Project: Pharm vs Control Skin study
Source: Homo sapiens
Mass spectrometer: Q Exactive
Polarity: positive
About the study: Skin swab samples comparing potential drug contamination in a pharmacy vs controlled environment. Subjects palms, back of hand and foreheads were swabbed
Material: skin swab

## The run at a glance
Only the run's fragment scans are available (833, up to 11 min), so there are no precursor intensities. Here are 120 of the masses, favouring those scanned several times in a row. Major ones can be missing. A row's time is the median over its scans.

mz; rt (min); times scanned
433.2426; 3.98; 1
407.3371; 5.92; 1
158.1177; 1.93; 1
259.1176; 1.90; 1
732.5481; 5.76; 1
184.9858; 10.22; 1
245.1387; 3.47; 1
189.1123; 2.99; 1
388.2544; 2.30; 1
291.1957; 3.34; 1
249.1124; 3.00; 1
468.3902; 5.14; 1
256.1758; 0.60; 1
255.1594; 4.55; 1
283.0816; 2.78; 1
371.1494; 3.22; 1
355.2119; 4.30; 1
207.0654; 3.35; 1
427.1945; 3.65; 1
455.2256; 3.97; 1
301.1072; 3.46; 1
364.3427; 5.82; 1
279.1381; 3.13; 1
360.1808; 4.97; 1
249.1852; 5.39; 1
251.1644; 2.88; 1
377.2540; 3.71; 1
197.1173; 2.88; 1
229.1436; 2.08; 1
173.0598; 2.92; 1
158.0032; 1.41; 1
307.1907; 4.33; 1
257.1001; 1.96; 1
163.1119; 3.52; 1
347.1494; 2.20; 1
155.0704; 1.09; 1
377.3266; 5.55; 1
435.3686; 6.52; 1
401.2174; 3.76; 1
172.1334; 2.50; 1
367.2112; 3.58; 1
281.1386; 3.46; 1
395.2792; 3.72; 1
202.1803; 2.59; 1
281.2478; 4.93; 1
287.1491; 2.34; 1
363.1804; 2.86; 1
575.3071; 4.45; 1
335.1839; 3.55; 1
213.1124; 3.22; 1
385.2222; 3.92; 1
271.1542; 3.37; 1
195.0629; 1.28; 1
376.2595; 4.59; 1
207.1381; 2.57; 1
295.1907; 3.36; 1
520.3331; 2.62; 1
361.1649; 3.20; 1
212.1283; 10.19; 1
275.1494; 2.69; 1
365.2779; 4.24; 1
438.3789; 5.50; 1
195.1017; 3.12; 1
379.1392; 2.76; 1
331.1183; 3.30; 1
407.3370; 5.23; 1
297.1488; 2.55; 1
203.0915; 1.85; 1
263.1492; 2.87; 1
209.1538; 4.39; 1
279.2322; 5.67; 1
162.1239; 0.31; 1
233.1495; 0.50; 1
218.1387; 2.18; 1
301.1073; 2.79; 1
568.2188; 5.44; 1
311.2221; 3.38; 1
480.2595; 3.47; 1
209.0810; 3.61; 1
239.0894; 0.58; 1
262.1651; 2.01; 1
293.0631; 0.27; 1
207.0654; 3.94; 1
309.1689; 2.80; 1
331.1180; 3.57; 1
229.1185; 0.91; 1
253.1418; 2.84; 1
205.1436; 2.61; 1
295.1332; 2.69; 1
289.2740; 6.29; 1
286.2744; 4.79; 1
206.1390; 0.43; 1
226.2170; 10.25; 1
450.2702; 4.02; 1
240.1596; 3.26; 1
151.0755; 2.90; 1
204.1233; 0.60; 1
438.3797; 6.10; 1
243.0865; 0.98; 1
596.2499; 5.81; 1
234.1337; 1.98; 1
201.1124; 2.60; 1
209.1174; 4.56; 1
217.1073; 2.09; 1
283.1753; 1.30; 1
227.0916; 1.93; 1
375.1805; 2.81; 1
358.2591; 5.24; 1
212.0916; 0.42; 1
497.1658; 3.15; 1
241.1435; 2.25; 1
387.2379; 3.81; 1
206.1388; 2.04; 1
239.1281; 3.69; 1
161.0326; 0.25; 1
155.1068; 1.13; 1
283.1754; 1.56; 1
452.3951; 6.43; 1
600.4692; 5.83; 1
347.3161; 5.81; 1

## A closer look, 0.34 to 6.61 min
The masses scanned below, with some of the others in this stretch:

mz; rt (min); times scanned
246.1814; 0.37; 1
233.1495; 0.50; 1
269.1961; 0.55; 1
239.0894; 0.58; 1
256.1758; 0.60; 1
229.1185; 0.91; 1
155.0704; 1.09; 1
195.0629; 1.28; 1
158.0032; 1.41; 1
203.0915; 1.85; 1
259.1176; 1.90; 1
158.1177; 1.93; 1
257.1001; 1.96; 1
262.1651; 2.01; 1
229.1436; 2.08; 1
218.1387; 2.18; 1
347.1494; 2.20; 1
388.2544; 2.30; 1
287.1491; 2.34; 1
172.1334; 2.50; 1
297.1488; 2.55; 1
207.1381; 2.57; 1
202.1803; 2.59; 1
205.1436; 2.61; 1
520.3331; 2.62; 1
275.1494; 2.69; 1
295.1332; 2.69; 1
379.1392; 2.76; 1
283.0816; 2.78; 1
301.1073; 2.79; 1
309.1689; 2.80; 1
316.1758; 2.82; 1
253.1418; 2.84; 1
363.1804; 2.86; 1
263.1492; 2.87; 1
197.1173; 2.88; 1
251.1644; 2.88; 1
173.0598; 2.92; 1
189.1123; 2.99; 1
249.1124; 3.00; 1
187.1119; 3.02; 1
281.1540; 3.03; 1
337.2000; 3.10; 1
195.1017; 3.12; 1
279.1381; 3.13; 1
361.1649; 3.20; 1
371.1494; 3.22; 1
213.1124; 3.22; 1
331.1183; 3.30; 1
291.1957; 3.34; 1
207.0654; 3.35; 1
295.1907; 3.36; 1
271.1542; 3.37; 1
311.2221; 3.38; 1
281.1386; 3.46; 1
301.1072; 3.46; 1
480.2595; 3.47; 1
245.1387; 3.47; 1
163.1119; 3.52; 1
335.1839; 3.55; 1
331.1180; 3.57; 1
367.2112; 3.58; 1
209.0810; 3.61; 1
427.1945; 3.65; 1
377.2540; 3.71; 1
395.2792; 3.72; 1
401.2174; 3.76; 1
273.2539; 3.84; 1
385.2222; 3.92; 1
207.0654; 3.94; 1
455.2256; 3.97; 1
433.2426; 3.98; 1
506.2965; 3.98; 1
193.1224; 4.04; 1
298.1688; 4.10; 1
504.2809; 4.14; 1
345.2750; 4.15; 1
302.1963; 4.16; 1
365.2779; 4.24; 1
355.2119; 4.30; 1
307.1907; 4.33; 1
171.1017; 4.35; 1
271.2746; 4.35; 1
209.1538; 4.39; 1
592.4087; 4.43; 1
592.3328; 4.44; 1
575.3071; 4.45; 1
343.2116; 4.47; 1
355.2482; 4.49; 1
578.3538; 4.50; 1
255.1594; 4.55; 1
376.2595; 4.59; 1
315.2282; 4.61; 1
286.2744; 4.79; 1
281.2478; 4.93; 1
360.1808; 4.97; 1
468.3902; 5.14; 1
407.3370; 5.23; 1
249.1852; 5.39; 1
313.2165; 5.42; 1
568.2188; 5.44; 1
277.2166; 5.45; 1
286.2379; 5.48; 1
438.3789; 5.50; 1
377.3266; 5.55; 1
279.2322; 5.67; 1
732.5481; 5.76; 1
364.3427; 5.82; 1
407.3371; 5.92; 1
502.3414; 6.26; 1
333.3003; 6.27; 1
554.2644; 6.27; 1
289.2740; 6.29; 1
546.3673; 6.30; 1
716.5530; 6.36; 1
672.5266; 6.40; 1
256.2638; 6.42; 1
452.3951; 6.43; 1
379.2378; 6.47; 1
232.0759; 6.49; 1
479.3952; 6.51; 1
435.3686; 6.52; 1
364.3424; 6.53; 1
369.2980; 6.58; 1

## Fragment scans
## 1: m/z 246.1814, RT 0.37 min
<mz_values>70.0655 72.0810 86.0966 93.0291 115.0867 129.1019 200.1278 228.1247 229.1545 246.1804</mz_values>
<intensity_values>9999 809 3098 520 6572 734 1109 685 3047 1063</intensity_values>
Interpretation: Likely formula C11H23N3O3 ([M+H]+, ion C11H24N3O3+). Likely class: Carboxylic acids and derivatives.
Peaks: 246.1804 = C11H24N3O3+ (precursor) | 229.1545 = C11H21N2O3+ loss of NH3 | 200.1278 = C10H18NO3+ loss of CH6N2 | 129.1019 = C6H13N2O+ | 115.0867 = C5H11N2O+ | 86.0966 = C5H12N+ | 72.0810 = C4H10N+ | 70.0655 = C4H8N+
Chance of each structure for C11H23N3O3 [M+H]+: 2-[[(2R)-2,5-diaminopentanoyl]amino]-4-methylpentanoic acid, CC(C)CC(NC(=O)C(N)CCCN)C(=O)O (in silico) (12%) | 2-[[(2S)-2,5-diaminopentanoyl]amino]-3-methylpentanoic acid, CCC(C)C(NC(=O)C(N)CCCN)C(=O)O (in silico) (7%) | not listed (81%)

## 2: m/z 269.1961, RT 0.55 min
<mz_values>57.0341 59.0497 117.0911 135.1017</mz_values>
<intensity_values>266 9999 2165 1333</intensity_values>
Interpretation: The ion is C12H29O6+. Likely class: Organooxygen compounds.
Peaks: 135.1017 = C6H15O3+ | 117.0911 = C6H13O2+ | 59.0497 = C3H7O+

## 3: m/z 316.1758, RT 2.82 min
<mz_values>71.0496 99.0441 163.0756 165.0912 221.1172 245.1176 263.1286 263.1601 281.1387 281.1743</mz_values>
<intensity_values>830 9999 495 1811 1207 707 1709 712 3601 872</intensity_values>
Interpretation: The ion is C15H26NO6+.
Peaks: 281.1387 = C15H21O5+ loss of H2O + NH3 | 263.1286 = C15H19O4+ loss of 2 H2O + NH3 | 245.1176 = C15H17O3+ | 221.1172 = C13H17O3+ | 165.0912 = C10H13O2+ | 163.0756 = C10H11O2+ | 99.0441 = C5H7O2+ | 71.0496 = C4H7O+

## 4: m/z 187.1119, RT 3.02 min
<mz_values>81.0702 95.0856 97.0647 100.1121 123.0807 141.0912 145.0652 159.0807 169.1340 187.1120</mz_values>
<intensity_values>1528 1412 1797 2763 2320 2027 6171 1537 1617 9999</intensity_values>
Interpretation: Ion formula probably C13H15O+.
Peaks: 187.1120 = C13H15O+ (precursor) | 159.0807 = C11H11O+ loss of C2H4 | 145.0652 = C10H9O+ loss of C3H6 | 123.0807 = C8H11O+ loss of C5H4 | 97.0647 = C6H9O+ loss of C7H6 | 95.0856 = C7H11+ loss of C6H4O | 81.0702 = C6H9+

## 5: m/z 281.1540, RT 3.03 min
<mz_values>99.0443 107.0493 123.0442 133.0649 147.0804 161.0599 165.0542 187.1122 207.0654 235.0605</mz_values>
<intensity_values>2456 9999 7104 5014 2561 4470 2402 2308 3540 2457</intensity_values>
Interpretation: Ion formula probably C19H21O2+.
Peaks: 187.1122 = C13H15O+ loss of C6H6O | 161.0599 = C10H9O2+ | 147.0804 = C10H11O+ | 133.0649 = C9H9O+ | 123.0442 = C7H7O2+ | 107.0493 = C7H7O+ | 99.0443 = C5H7O2+

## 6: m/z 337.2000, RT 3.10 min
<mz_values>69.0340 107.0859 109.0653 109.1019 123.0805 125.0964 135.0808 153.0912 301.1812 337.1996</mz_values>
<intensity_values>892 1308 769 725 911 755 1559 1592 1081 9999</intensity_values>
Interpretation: Likely formula C19H28O5 ([M+H]+, ion C19H29O5+). This scan alone may not settle the call.
Peaks: 337.1996 = C19H29O5+ (precursor) | 301.1812 = C19H25O3+ loss of 2 H2O | 153.0912 = C9H13O2+ | 135.0808 = C9H11O+ | 125.0964 = C8H13O+ | 123.0805 = C8H11O+ | 109.1019 = C8H13+ | 109.0653 = C7H9O+ | 107.0859 = C8H11+ | 69.0340 = C4H5O+

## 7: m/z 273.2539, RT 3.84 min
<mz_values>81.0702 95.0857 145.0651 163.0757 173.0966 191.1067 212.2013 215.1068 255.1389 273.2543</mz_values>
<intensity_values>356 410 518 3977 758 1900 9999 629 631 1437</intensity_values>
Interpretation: The ion is C15H33N2O2+.
Peaks: 273.2543 = C15H33N2O2+ (precursor) | 212.2013 = C13H26NO+ loss of C2H7NO | 95.0857 = C7H11+

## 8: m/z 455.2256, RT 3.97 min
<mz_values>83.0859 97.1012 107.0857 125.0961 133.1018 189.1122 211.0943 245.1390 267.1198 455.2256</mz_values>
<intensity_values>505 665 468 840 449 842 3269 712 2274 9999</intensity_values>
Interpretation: Ion formula probably C21H36NaO9+.
Peaks: 455.2256 = C21H36NaO9+ (precursor) | 267.1198 = C12H20NaO5+ | 245.1390 = C12H21O5+ | 211.0943 = C9H16NaO4+ | 189.1122 = C9H17O4+ | 133.1018 = C10H13+ | 125.0961 = C8H13O+ | 107.0857 = C8H11+ | 97.1012 = C7H13+ | 83.0859 = C6H11+

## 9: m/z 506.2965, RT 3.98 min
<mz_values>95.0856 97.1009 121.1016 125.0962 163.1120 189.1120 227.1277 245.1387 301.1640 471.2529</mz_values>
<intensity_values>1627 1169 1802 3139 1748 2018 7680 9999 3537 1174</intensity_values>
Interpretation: Ion formula probably C24H44NO10+.
Peaks: 301.1640 = C15H25O6+ | 245.1387 = C12H21O5+ | 227.1277 = C12H19O4+ | 189.1120 = C9H17O4+ | 163.1120 = C11H15O+ | 125.0962 = C8H13O+ | 121.1016 = C9H13+ | 97.1009 = C7H13+ | 95.0856 = C7H11+

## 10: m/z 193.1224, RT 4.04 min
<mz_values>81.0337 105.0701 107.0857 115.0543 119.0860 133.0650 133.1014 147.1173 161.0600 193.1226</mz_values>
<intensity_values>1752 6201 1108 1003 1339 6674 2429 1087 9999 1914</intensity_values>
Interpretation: The ion is C12H17O2+.
Peaks: 193.1226 = C12H17O2+ (precursor) | 147.1173 = C11H15+ loss of CH2O2 | 133.1014 = C10H13+ loss of C2H4O2 | 133.0650 = C9H9O+ loss of C3H8O | 119.0860 = C9H11+ loss of C3H6O2 | 115.0543 = C9H7+ | 107.0857 = C8H11+ loss of C4H6O2 | 105.0701 = C8H9+ loss of C4H8O2 | 81.0337 = C5H5O+

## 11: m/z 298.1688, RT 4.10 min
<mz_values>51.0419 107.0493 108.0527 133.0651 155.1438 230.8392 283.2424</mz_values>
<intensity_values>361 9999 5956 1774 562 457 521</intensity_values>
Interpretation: Low-mass fragments fit 155.1438 C10H19O+, 107.0493 C7H7O+.

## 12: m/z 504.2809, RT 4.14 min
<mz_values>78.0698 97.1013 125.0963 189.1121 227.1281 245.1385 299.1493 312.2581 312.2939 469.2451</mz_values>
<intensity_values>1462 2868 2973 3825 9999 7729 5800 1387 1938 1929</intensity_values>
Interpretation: Ion formula probably C24H42NO10+.
Peaks: 469.2451 = C24H37O9+ loss of H2O + NH3 | 299.1493 = C15H23O6+ | 245.1385 = C12H21O5+ | 227.1281 = C12H19O4+ | 189.1121 = C9H17O4+ | 125.0963 = C8H13O+ | 97.1013 = C7H13+

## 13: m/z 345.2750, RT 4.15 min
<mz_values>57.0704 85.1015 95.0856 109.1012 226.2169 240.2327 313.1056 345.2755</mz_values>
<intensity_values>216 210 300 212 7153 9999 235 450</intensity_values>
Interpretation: Ion formula probably C18H37N2O4+.
Peaks: 345.2755 = C18H37N2O4+ (precursor) | 240.2327 = C15H30NO+ | 226.2169 = C14H28NO+

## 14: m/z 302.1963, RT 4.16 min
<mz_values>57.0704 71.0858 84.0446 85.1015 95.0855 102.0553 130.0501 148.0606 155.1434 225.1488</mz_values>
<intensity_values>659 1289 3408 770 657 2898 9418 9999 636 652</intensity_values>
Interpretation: [M+H]+ of Glu-C10:0 (C15H27NO5); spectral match. CCCCCCCCCC(=O)NC(CCC(=O)O)C(=O)O.
Peaks: 155.1434 = C10H19O+ | 148.0606 = C5H10NO4+ | 130.0501 = C5H8NO3+ | 102.0553 = C4H8NO2+ | 95.0855 = C7H11+ | 85.1015 = C6H13+ | 84.0446 = C4H6NO+ | 71.0858 = C5H11+ | 57.0704 = C4H9+

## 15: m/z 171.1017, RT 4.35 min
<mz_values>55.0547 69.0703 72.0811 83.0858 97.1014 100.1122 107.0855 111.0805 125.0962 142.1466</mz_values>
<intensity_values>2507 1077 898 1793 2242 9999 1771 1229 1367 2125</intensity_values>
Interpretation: Likely formula C9H14O3 ([M+H]+, ion C9H15O3+). Much of the strong signal is not assigned to this ion.

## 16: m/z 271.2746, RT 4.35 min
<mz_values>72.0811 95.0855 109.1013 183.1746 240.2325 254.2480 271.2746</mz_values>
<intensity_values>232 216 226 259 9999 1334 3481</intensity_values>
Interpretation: [M+H]+ of C16H34N2O; a weak lead is N-[3-(methylamino)propyl]dodecanamide, CCCCCCCCCCCC(=O)NCCCNC or something close to it.
Peaks: 271.2746 = C16H35N2O+ (precursor) | 254.2480 = C16H32NO+ loss of NH3 | 240.2325 = C15H30NO+ loss of CH5N

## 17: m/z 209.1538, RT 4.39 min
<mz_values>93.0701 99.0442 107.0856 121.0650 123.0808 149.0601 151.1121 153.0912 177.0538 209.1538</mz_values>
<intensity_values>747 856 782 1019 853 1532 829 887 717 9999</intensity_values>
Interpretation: Likely formula C13H20O2 ([M+H]+, ion C13H21O2+).
Peaks: 209.1538 = C13H21O2+ (precursor) | 153.0912 = C9H13O2+ loss of C4H8 | 151.1121 = C10H15O+ loss of C3H6O | 123.0808 = C8H11O+ loss of C5H10O | 121.0650 = C8H9O+ loss of C5H12O | 107.0856 = C8H11+ | 99.0442 = C5H7O2+ | 93.0701 = C7H9+
Chance of each structure for C13H20O2 [M+H]+: CC(=O)C=CC12OC1(C)CCCC2(C)C (19%) | hydroxy-beta-ionone, CC(=O)C=CC1=C(C)CC(O)CC1(C)C (7%) | not listed (74%)

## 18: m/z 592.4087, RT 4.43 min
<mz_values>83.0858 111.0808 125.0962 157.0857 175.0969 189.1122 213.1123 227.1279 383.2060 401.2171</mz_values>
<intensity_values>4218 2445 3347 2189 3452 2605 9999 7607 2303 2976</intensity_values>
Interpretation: Low-mass fragments fit 157.0857 C8H13O3+, 125.0962 C8H13O+, 111.0808 C7H11O+, 83.0858 C6H11+.

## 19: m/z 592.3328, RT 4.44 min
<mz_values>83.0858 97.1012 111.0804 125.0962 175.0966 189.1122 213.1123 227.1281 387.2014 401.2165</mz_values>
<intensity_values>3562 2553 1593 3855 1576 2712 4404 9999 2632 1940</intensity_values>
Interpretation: Ion formula probably C28H50NO12+.
Peaks: 401.2165 = C20H33O8+ | 387.2014 = C19H31O8+ | 227.1281 = C12H19O4+ | 213.1123 = C11H17O4+ | 189.1122 = C9H17O4+ | 175.0966 = C8H15O4+ | 125.0962 = C8H13O+ | 111.0804 = C7H11O+ | 97.1012 = C7H13+ | 83.0858 = C6H11+

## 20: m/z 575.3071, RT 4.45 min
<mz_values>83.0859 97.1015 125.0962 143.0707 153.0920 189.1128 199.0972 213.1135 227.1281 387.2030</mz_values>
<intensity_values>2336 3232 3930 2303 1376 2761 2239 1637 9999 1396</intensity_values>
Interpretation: Ion formula probably C28H47O12+.
Peaks: 387.2030 = C19H31O8+ | 227.1281 = C12H19O4+ | 199.0972 = C10H15O4+ | 189.1128 = C9H17O4+ | 153.0920 = C9H13O2+ | 143.0707 = C7H11O3+ | 125.0962 = C8H13O+ | 97.1015 = C7H13+ | 83.0859 = C6H11+

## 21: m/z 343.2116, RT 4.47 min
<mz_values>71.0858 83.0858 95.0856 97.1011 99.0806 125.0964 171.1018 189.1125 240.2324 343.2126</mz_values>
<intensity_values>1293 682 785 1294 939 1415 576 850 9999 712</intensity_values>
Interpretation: The ion is C18H31O6+. This scan alone may not settle the call. Much of the strong signal is not assigned to this ion.

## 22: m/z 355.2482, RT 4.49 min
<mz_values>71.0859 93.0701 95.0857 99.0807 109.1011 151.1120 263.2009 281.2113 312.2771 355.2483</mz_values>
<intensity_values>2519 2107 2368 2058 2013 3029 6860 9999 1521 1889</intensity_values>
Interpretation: Likely formula C20H34O5 ([M+H]+, ion C20H35O5+).
Peaks: 355.2483 = C20H35O5+ (precursor) | 281.2113 = C17H29O3+ loss of C3H6O2 | 263.2009 = C17H27O2+ loss of C3H8O3 | 151.1120 = C10H15O+ | 109.1011 = C8H13+ | 99.0807 = C6H11O+ | 95.0857 = C7H11+ | 93.0701 = C7H9+ | 71.0859 = C5H11+

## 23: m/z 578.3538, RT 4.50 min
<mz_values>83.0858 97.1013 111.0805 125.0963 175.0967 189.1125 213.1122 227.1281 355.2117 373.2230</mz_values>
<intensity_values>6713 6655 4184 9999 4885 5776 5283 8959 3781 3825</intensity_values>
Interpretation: Ion formula probably C28H52NO11+.
Peaks: 373.2230 = C19H33O7+ | 355.2117 = C19H31O6+ | 227.1281 = C12H19O4+ | 213.1122 = C11H17O4+ | 189.1125 = C9H17O4+ | 175.0967 = C8H15O4+ | 125.0963 = C8H13O+ | 111.0805 = C7H11O+ | 97.1013 = C7H13+ | 83.0858 = C6H11+

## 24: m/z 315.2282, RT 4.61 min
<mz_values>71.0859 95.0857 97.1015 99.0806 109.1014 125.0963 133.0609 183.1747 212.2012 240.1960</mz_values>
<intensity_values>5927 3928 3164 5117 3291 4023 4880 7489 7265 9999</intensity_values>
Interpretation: Likely formula C16H30N2O4 ([M+H]+, ion C16H31N2O4+). Likely class: Carboxylic acids and derivatives.
Peaks: 240.1960 = C14H26NO2+ loss of C2H5NO2 | 212.2012 = C13H26NO+ | 183.1747 = C12H23O+ | 133.0609 = C4H9N2O3+ | 125.0963 = C8H13O+ | 109.1014 = C8H13+ | 99.0806 = C6H11O+ | 97.1015 = C7H13+ | 95.0857 = C7H11+ | 71.0859 = C5H11+
Chance of each structure for C16H30N2O4 [M+H]+: 2-[[2-(dodecanoylamino)acetyl]amino]acetic acid, CCCCCCCCCCCC(=O)NCC(=O)NCC(=O)O (44%) | not listed (56%)

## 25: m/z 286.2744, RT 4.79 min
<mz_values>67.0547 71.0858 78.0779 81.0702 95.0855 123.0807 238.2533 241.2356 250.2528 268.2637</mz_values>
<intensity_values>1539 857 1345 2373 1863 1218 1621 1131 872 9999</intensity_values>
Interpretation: Likely formula C17H35NO2 ([M+H]+, ion C17H36NO2+). Likely class: Organooxygen compounds.
Peaks: 268.2637 = C17H34NO+ loss of H2O | 250.2528 = C17H32N+ loss of 2 H2O | 238.2533 = C16H32N+ loss of CH4O2 | 123.0807 = C8H11O+ | 95.0855 = C7H11+ | 81.0702 = C6H9+ | 71.0858 = C5H11+ | 67.0547 = C5H7+

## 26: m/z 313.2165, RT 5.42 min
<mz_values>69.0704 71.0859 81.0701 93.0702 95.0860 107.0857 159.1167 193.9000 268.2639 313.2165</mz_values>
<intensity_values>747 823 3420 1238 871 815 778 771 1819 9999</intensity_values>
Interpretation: The ion is C21H29O2+.
Peaks: 313.2165 = C21H29O2+ (precursor) | 159.1167 = C12H15+ | 107.0857 = C8H11+ | 95.0860 = C7H11+ | 93.0702 = C7H9+ | 81.0701 = C6H9+ | 71.0859 = C5H11+ | 69.0704 = C5H9+

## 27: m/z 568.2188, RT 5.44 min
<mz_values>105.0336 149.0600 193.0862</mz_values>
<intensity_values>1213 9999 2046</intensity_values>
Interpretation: Likely formula C30H30O10 ([M+NH4]+, ion C30H34NO10+).
Peaks: 193.0862 = C11H13O3+ | 149.0600 = C9H9O2+ | 105.0336 = C7H5O+
Chance of each structure for C30H30O10 [M+NH4]+: O=C(OCCOCCOC(=O)c1ccccc1C(=O)OCCOCCOC(=O)c1ccccc1)c1ccccc1 (in silico) (19%) | not listed (81%)

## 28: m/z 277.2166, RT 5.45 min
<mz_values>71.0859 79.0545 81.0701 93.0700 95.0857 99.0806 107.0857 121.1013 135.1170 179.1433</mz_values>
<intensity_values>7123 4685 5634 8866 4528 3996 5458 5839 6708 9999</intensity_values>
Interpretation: The ion is C18H29O2+.
Peaks: 179.1433 = C12H19O+ loss of C6H10O | 135.1170 = C10H15+ | 121.1013 = C9H13+ | 107.0857 = C8H11+ | 99.0806 = C6H11O+ | 95.0857 = C7H11+ | 93.0700 = C7H9+ | 81.0701 = C6H9+ | 79.0545 = C6H7+ | 71.0859 = C5H11+

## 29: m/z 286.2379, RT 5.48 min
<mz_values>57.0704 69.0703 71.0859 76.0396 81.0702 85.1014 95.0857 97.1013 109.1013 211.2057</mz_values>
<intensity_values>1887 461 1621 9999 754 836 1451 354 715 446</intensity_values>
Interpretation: [M+H]+ of Gly-C14:0 (C16H31NO3); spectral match. CCCCCCCCCCCCCC(=O)NCC(=O)O Chain isomers are possible. Class: Carboxylic acids and derivatives.
Peaks: 109.1013 = C8H13+ | 97.1013 = C7H13+ | 95.0857 = C7H11+ | 85.1014 = C6H13+ | 81.0702 = C6H9+ | 76.0396 = C2H6NO2+ | 71.0859 = C5H11+ | 69.0703 = C5H9+ | 57.0704 = C4H9+

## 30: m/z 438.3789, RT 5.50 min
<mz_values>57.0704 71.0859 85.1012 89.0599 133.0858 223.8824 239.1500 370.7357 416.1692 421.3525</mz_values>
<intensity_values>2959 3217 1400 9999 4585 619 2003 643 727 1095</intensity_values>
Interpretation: Likely formula C23H48O6 ([M+NH4]+, ion C23H52NO6+). Likely class: Organooxygen compounds.
Peaks: 421.3525 = C23H49O6+ loss of NH3 | 239.1500 = C10H23O6+ | 85.1012 = C6H13+ | 71.0859 = C5H11+ | 57.0704 = C4H9+

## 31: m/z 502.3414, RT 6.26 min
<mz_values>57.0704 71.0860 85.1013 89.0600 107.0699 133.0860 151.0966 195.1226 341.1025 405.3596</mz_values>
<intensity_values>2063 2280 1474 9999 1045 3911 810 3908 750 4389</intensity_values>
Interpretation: [M+NH4]+ of C23H48O8S; a weak lead is CCCCCCCCCCCCCCCOCCOCCOCCOCCOS(=O)(=O)O or something close to it. Likely class: Organic sulfuric acids and derivatives.
Peaks: 195.1226 = C8H19O5+ | 151.0966 = C6H15O4+ | 133.0860 = C6H13O3+ | 107.0699 = C4H11O3+ | 89.0600 = C4H9O2+ | 85.1013 = C6H13+ | 71.0860 = C5H11+ | 57.0704 = C4H9+

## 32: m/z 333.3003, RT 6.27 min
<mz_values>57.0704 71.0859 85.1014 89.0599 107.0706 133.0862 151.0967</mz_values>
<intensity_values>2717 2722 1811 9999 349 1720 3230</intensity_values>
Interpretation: [M+H]+ of C19H40O4; a weak lead is 2-[2-(2-tridecoxyethoxy)ethoxy]ethanol, CCCCCCCCCCCCCOCCOCCOCCO or something close to it. Likely class: Organooxygen compounds.
Peaks: 151.0967 = C6H15O4+ | 85.1014 = C6H13+ | 71.0859 = C5H11+ | 57.0704 = C4H9+

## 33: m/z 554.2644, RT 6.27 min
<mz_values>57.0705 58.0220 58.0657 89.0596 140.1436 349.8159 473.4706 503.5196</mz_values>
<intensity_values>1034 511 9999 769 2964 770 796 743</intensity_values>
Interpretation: Low-mass fragments fit 140.1436 C9H18N+, 89.0596 C4H9O2+, 58.0657 C3H8N+.

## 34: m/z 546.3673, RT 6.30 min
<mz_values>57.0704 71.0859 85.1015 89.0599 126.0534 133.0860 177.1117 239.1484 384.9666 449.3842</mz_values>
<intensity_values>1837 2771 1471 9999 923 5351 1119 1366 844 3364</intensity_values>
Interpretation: [M+NH4]+ of C25H52O9S; a weak lead is CCCCCCCCCCCCCCCOCCOCCOCCOCCOCCOS(=O)(=O)O or something close to it. Likely class: Organic sulfuric acids and derivatives.
Peaks: 449.3842 = C25H53O6+ loss of H3NO3S | 239.1484 = C10H23O6+ | 177.1117 = C8H17O4+ | 133.0860 = C6H13O3+ | 89.0599 = C4H9O2+ | 85.1015 = C6H13+ | 71.0859 = C5H11+ | 57.0704 = C4H9+

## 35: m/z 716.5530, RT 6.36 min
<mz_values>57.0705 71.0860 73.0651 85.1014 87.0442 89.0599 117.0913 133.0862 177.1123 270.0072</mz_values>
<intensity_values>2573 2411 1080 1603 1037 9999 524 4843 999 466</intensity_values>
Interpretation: [M+NH4]+ of C36H74O12; a weak lead is CCCCCCCCCCCCCCOCCOCCOCCOCCOCCOCCOCCOCCOCCOCCOCCO or something close to it. Likely class: Organooxygen compounds.
Peaks: 177.1123 = C8H17O4+ | 133.0862 = C6H13O3+ | 117.0913 = C6H13O2+ | 89.0599 = C4H9O2+ | 87.0442 = C4H7O2+ | 85.1014 = C6H13+ | 73.0651 = C4H9O+ | 71.0860 = C5H11+ | 57.0705 = C4H9+

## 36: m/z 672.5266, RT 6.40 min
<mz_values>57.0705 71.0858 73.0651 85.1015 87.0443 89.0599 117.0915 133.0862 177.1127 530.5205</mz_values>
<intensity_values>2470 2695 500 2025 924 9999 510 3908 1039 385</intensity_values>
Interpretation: [M+NH4]+ of C34H70O11; a weak lead is CCCCCCCCCCCCCCOCCOCCOCCOCCOCCOCCOCCOCCOCCOCCO or something close to it. Likely class: Organooxygen compounds.
Peaks: 177.1127 = C8H17O4+ | 133.0862 = C6H13O3+ | 117.0915 = C6H13O2+ | 89.0599 = C4H9O2+ | 87.0443 = C4H7O2+ | 85.1015 = C6H13+ | 73.0651 = C4H9O+ | 71.0858 = C5H11+ | 57.0705 = C4H9+

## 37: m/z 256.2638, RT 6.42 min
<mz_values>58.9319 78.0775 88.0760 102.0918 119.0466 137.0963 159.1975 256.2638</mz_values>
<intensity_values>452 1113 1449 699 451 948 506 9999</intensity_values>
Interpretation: Likely formula C16H33NO ([M+H]+, ion C16H34NO+).

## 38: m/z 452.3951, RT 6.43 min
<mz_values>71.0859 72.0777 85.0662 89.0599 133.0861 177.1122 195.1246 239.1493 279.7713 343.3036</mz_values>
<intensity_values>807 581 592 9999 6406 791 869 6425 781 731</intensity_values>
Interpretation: Likely CCCCCCCCCCCCCCOCCOCCOCCOCCOCCO or a close isomer (C24H50O6, [M+NH4]+). Likely class: Organooxygen compounds.
Peaks: 239.1493 = C10H23O6+ | 71.0859 = C5H11+

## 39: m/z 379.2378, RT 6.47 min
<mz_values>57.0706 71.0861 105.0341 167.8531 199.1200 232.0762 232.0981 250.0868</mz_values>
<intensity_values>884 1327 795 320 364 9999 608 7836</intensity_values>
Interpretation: Octocrylene, CCCCC(CC)COC(=O)C(C#N)=C(c1ccccc1)c1ccccc1; C24H27NO2, [M+NH4]+. No standard was run. Much of the strong signal is not assigned to this ion.

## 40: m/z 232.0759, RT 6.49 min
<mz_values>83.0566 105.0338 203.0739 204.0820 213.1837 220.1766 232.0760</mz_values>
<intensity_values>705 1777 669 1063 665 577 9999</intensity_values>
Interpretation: Ion formula probably C16H10NO+.
Peaks: 232.0760 = C16H10NO+ (precursor) | 204.0820 = C15H10N+ loss of CO | 203.0739 = C15H9N+• | 105.0338 = C7H5O+
Chance of each structure for C16H9NO [M+H]+: 3-formylanthracene-2-carbonitrile, N#Cc1cc2cc3ccccc3cc2cc1C=O (11%) | benzo[b]carbazol-11-one, O=C1C2=c3ccccc3=NC2=Cc2ccccc21 (5%) | indeno[1,2-b]quinolin-10-one, O=C1C2=Cc3ccccc3C2=Nc2ccccc21 (5%) | not listed (79%)

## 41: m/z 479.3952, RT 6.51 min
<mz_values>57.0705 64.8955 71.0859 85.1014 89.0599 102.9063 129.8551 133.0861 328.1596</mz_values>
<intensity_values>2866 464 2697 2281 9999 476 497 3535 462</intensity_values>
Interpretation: [M+H]+ of C26H54O7; a weak lead is 3,6,9,12,15,18-Hexaoxadotriacontan-1-ol, CCCCCCCCCCCCCCOCCOCCOCCOCCOCCOCCO or something close to it. Likely class: Organooxygen compounds.
Peaks: 85.1014 = C6H13+ | 71.0859 = C5H11+ | 57.0705 = C4H9+

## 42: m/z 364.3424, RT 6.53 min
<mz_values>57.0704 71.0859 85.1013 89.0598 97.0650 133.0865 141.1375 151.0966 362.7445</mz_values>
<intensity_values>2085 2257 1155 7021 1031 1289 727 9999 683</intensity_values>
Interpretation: [M+NH4]+ of C20H42O4; a weak lead is 2-[2-(2-tetradecoxyethoxy)ethoxy]ethanol, CCCCCCCCCCCCCCOCCOCCOCCO or something close to it. Likely class: Organooxygen compounds.
Peaks: 151.0966 = C6H15O4+ | 97.0650 = C6H9O+ | 85.1013 = C6H13+ | 71.0859 = C5H11+ | 57.0704 = C4H9+
Chance of each structure for C20H42O4 [M+NH4]+: 2-[2-(2-tetradecoxyethoxy)ethoxy]ethanol, CCCCCCCCCCCCCCOCCOCCOCCO (44%) | not listed (56%)

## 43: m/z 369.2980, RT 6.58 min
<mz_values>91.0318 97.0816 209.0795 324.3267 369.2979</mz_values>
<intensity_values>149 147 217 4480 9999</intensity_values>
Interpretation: Appears at about the same time as scan 42, and the two masses fit one molecule, C20H42O4, as [M+NH4]+ there and [M+Na]+ here. The ion is then C20H42NaO4+.

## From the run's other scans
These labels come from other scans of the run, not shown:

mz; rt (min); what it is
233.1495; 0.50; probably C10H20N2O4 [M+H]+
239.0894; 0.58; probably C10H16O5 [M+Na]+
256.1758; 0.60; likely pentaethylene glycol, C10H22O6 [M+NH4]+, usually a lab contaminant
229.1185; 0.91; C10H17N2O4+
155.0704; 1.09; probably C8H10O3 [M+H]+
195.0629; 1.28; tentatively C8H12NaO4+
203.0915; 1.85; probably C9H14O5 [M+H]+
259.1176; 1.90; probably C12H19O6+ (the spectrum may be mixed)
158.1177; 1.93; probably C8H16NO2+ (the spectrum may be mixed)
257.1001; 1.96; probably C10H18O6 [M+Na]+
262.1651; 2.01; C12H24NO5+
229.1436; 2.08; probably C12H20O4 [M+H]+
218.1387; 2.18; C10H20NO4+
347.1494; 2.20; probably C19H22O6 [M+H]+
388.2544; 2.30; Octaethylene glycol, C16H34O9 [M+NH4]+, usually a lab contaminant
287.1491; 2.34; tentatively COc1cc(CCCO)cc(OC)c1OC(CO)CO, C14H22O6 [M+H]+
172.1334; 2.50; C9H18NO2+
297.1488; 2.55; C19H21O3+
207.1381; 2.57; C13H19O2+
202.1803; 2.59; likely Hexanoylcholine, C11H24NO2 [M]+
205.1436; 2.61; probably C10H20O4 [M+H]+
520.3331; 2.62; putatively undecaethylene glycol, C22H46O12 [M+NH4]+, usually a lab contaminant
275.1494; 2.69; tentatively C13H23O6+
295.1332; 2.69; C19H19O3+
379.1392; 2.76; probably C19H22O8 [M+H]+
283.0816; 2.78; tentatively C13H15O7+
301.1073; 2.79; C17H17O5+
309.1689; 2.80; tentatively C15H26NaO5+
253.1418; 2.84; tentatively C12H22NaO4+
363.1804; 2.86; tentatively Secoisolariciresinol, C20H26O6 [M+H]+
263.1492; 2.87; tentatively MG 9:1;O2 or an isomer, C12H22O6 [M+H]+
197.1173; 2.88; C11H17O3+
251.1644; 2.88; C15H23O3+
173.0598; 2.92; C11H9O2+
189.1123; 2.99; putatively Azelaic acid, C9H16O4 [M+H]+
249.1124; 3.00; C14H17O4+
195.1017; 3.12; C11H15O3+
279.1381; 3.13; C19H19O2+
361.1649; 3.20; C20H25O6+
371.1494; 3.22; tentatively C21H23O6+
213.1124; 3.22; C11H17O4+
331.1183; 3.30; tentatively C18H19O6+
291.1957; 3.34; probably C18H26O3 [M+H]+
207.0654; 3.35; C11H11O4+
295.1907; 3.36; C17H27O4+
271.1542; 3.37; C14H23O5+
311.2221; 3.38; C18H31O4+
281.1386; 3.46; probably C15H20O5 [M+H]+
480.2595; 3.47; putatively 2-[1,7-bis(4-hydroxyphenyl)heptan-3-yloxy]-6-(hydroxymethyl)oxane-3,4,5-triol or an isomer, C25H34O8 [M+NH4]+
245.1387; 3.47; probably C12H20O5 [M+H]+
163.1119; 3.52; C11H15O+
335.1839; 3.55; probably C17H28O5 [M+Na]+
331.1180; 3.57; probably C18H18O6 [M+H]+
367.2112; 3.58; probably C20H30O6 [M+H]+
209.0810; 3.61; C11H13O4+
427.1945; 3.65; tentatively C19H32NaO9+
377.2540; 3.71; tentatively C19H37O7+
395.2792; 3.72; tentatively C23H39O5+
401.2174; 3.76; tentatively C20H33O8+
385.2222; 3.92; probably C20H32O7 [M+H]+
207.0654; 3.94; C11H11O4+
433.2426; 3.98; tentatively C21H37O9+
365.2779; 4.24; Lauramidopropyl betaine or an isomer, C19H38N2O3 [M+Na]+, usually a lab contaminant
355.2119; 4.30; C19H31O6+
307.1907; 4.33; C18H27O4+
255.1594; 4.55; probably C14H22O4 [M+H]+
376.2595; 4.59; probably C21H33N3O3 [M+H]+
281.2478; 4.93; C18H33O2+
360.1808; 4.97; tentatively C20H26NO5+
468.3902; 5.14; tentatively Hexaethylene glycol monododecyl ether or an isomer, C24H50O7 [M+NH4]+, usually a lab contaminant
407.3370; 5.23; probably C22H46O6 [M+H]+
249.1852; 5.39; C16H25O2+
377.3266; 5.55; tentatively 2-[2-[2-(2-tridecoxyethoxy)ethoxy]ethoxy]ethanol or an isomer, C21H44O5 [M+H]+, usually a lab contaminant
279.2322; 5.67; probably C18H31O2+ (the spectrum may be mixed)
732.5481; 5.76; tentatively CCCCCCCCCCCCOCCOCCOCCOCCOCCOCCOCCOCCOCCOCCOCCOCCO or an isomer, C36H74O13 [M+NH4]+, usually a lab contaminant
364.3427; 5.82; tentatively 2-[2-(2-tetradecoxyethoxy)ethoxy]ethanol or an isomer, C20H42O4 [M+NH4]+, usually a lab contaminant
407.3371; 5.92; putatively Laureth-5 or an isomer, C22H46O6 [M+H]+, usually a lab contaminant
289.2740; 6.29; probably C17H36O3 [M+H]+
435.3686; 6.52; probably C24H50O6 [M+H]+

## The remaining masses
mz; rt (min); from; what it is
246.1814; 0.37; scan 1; probably C11H23N3O3 [M+H]+
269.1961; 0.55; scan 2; C12H29O6+
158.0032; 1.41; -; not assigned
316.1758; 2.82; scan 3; C15H26NO6+
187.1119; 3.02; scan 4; tentatively C13H15O+
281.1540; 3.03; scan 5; tentatively C19H21O2+
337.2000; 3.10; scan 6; probably C19H28O5 [M+H]+
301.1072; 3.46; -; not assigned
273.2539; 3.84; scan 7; C15H33N2O2+
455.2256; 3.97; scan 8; tentatively C21H36NaO9+
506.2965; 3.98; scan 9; tentatively C24H44NO10+
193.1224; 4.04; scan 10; C12H17O2+
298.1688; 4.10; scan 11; not assigned
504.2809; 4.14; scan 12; tentatively C24H42NO10+
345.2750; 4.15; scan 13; tentatively C18H37N2O4+
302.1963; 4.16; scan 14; putatively Glu-C10:0, C15H27NO5 [M+H]+
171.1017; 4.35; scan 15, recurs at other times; probably C9H14O3 [M+H]+ (the spectrum may be mixed) (perhaps background, or a peak's tail)
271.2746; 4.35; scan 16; tentatively N-[3-(methylamino)propyl]dodecanamide or an isomer, C16H34N2O [M+H]+, usually a lab contaminant
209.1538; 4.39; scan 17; probably C13H20O2 [M+H]+
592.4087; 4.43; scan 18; not assigned
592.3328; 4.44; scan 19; tentatively C28H50NO12+
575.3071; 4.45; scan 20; tentatively C28H47O12+
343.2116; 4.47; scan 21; probably C18H31O6+ (the spectrum may be mixed)
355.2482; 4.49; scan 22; probably C20H34O5 [M+H]+
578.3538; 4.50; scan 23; tentatively C28H52NO11+
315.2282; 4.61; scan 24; probably C16H30N2O4 [M+H]+
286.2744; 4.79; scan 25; probably C17H35NO2 [M+H]+
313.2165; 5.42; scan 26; C21H29O2+
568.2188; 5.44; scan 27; probably C30H30O10 [M+NH4]+
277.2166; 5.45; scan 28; C18H29O2+
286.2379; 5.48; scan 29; putatively Gly-C14:0 or an isomer, C16H31NO3 [M+H]+
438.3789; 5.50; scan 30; probably C23H48O6 [M+NH4]+, in a PEG-type series, so probably a contaminant
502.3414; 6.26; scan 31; tentatively CCCCCCCCCCCCCCCOCCOCCOCCOCCOS(=O)(=O)O or an isomer, C23H48O8S [M+NH4]+, usually a lab contaminant
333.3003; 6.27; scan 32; tentatively 2-[2-(2-tridecoxyethoxy)ethoxy]ethanol or an isomer, C19H40O4 [M+H]+, usually a lab contaminant
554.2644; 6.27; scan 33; not assigned
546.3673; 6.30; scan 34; tentatively CCCCCCCCCCCCCCCOCCOCCOCCOCCOCCOS(=O)(=O)O or an isomer, C25H52O9S [M+NH4]+, usually a lab contaminant
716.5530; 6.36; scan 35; tentatively CCCCCCCCCCCCCCOCCOCCOCCOCCOCCOCCOCCOCCOCCOCCOCCO or an isomer, C36H74O12 [M+NH4]+, usually a lab contaminant
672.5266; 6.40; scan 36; tentatively CCCCCCCCCCCCCCOCCOCCOCCOCCOCCOCCOCCOCCOCCOCCO or an isomer, C34H70O11 [M+NH4]+, usually a lab contaminant
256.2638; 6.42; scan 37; probably C16H33NO [M+H]+
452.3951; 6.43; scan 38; likely CCCCCCCCCCCCCCOCCOCCOCCOCCOCCO or an isomer, C24H50O6 [M+NH4]+, usually a lab contaminant
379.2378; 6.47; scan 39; likely Octocrylene, C24H27NO2 [M+NH4]+ (the spectrum may be mixed), usually a lab contaminant
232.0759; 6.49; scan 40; tentatively C16H10NO+
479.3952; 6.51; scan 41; tentatively 3,6,9,12,15,18-Hexaoxadotriacontan-1-ol or an isomer, C26H54O7 [M+H]+, usually a lab contaminant
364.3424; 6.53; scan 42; tentatively 2-[2-(2-tetradecoxyethoxy)ethoxy]ethanol or an isomer, C20H42O4 [M+NH4]+, usually a lab contaminant
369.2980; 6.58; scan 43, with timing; probably [M+Na]+ of the molecule that gives 364.3424 (tentatively 2-[2-(2-tetradecoxyethoxy)ethoxy]ethanol or an isomer), usually a lab contaminant

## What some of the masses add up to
- At 6.53 min, 2 masses probably come from one molecule, tentatively 2-[2-(2-tetradecoxyethoxy)ethoxy]ethanol or an isomer (C20H42O4), usually a lab contaminant: 364.3424 [M+NH4]+ and 369.2980 [M+Na]+.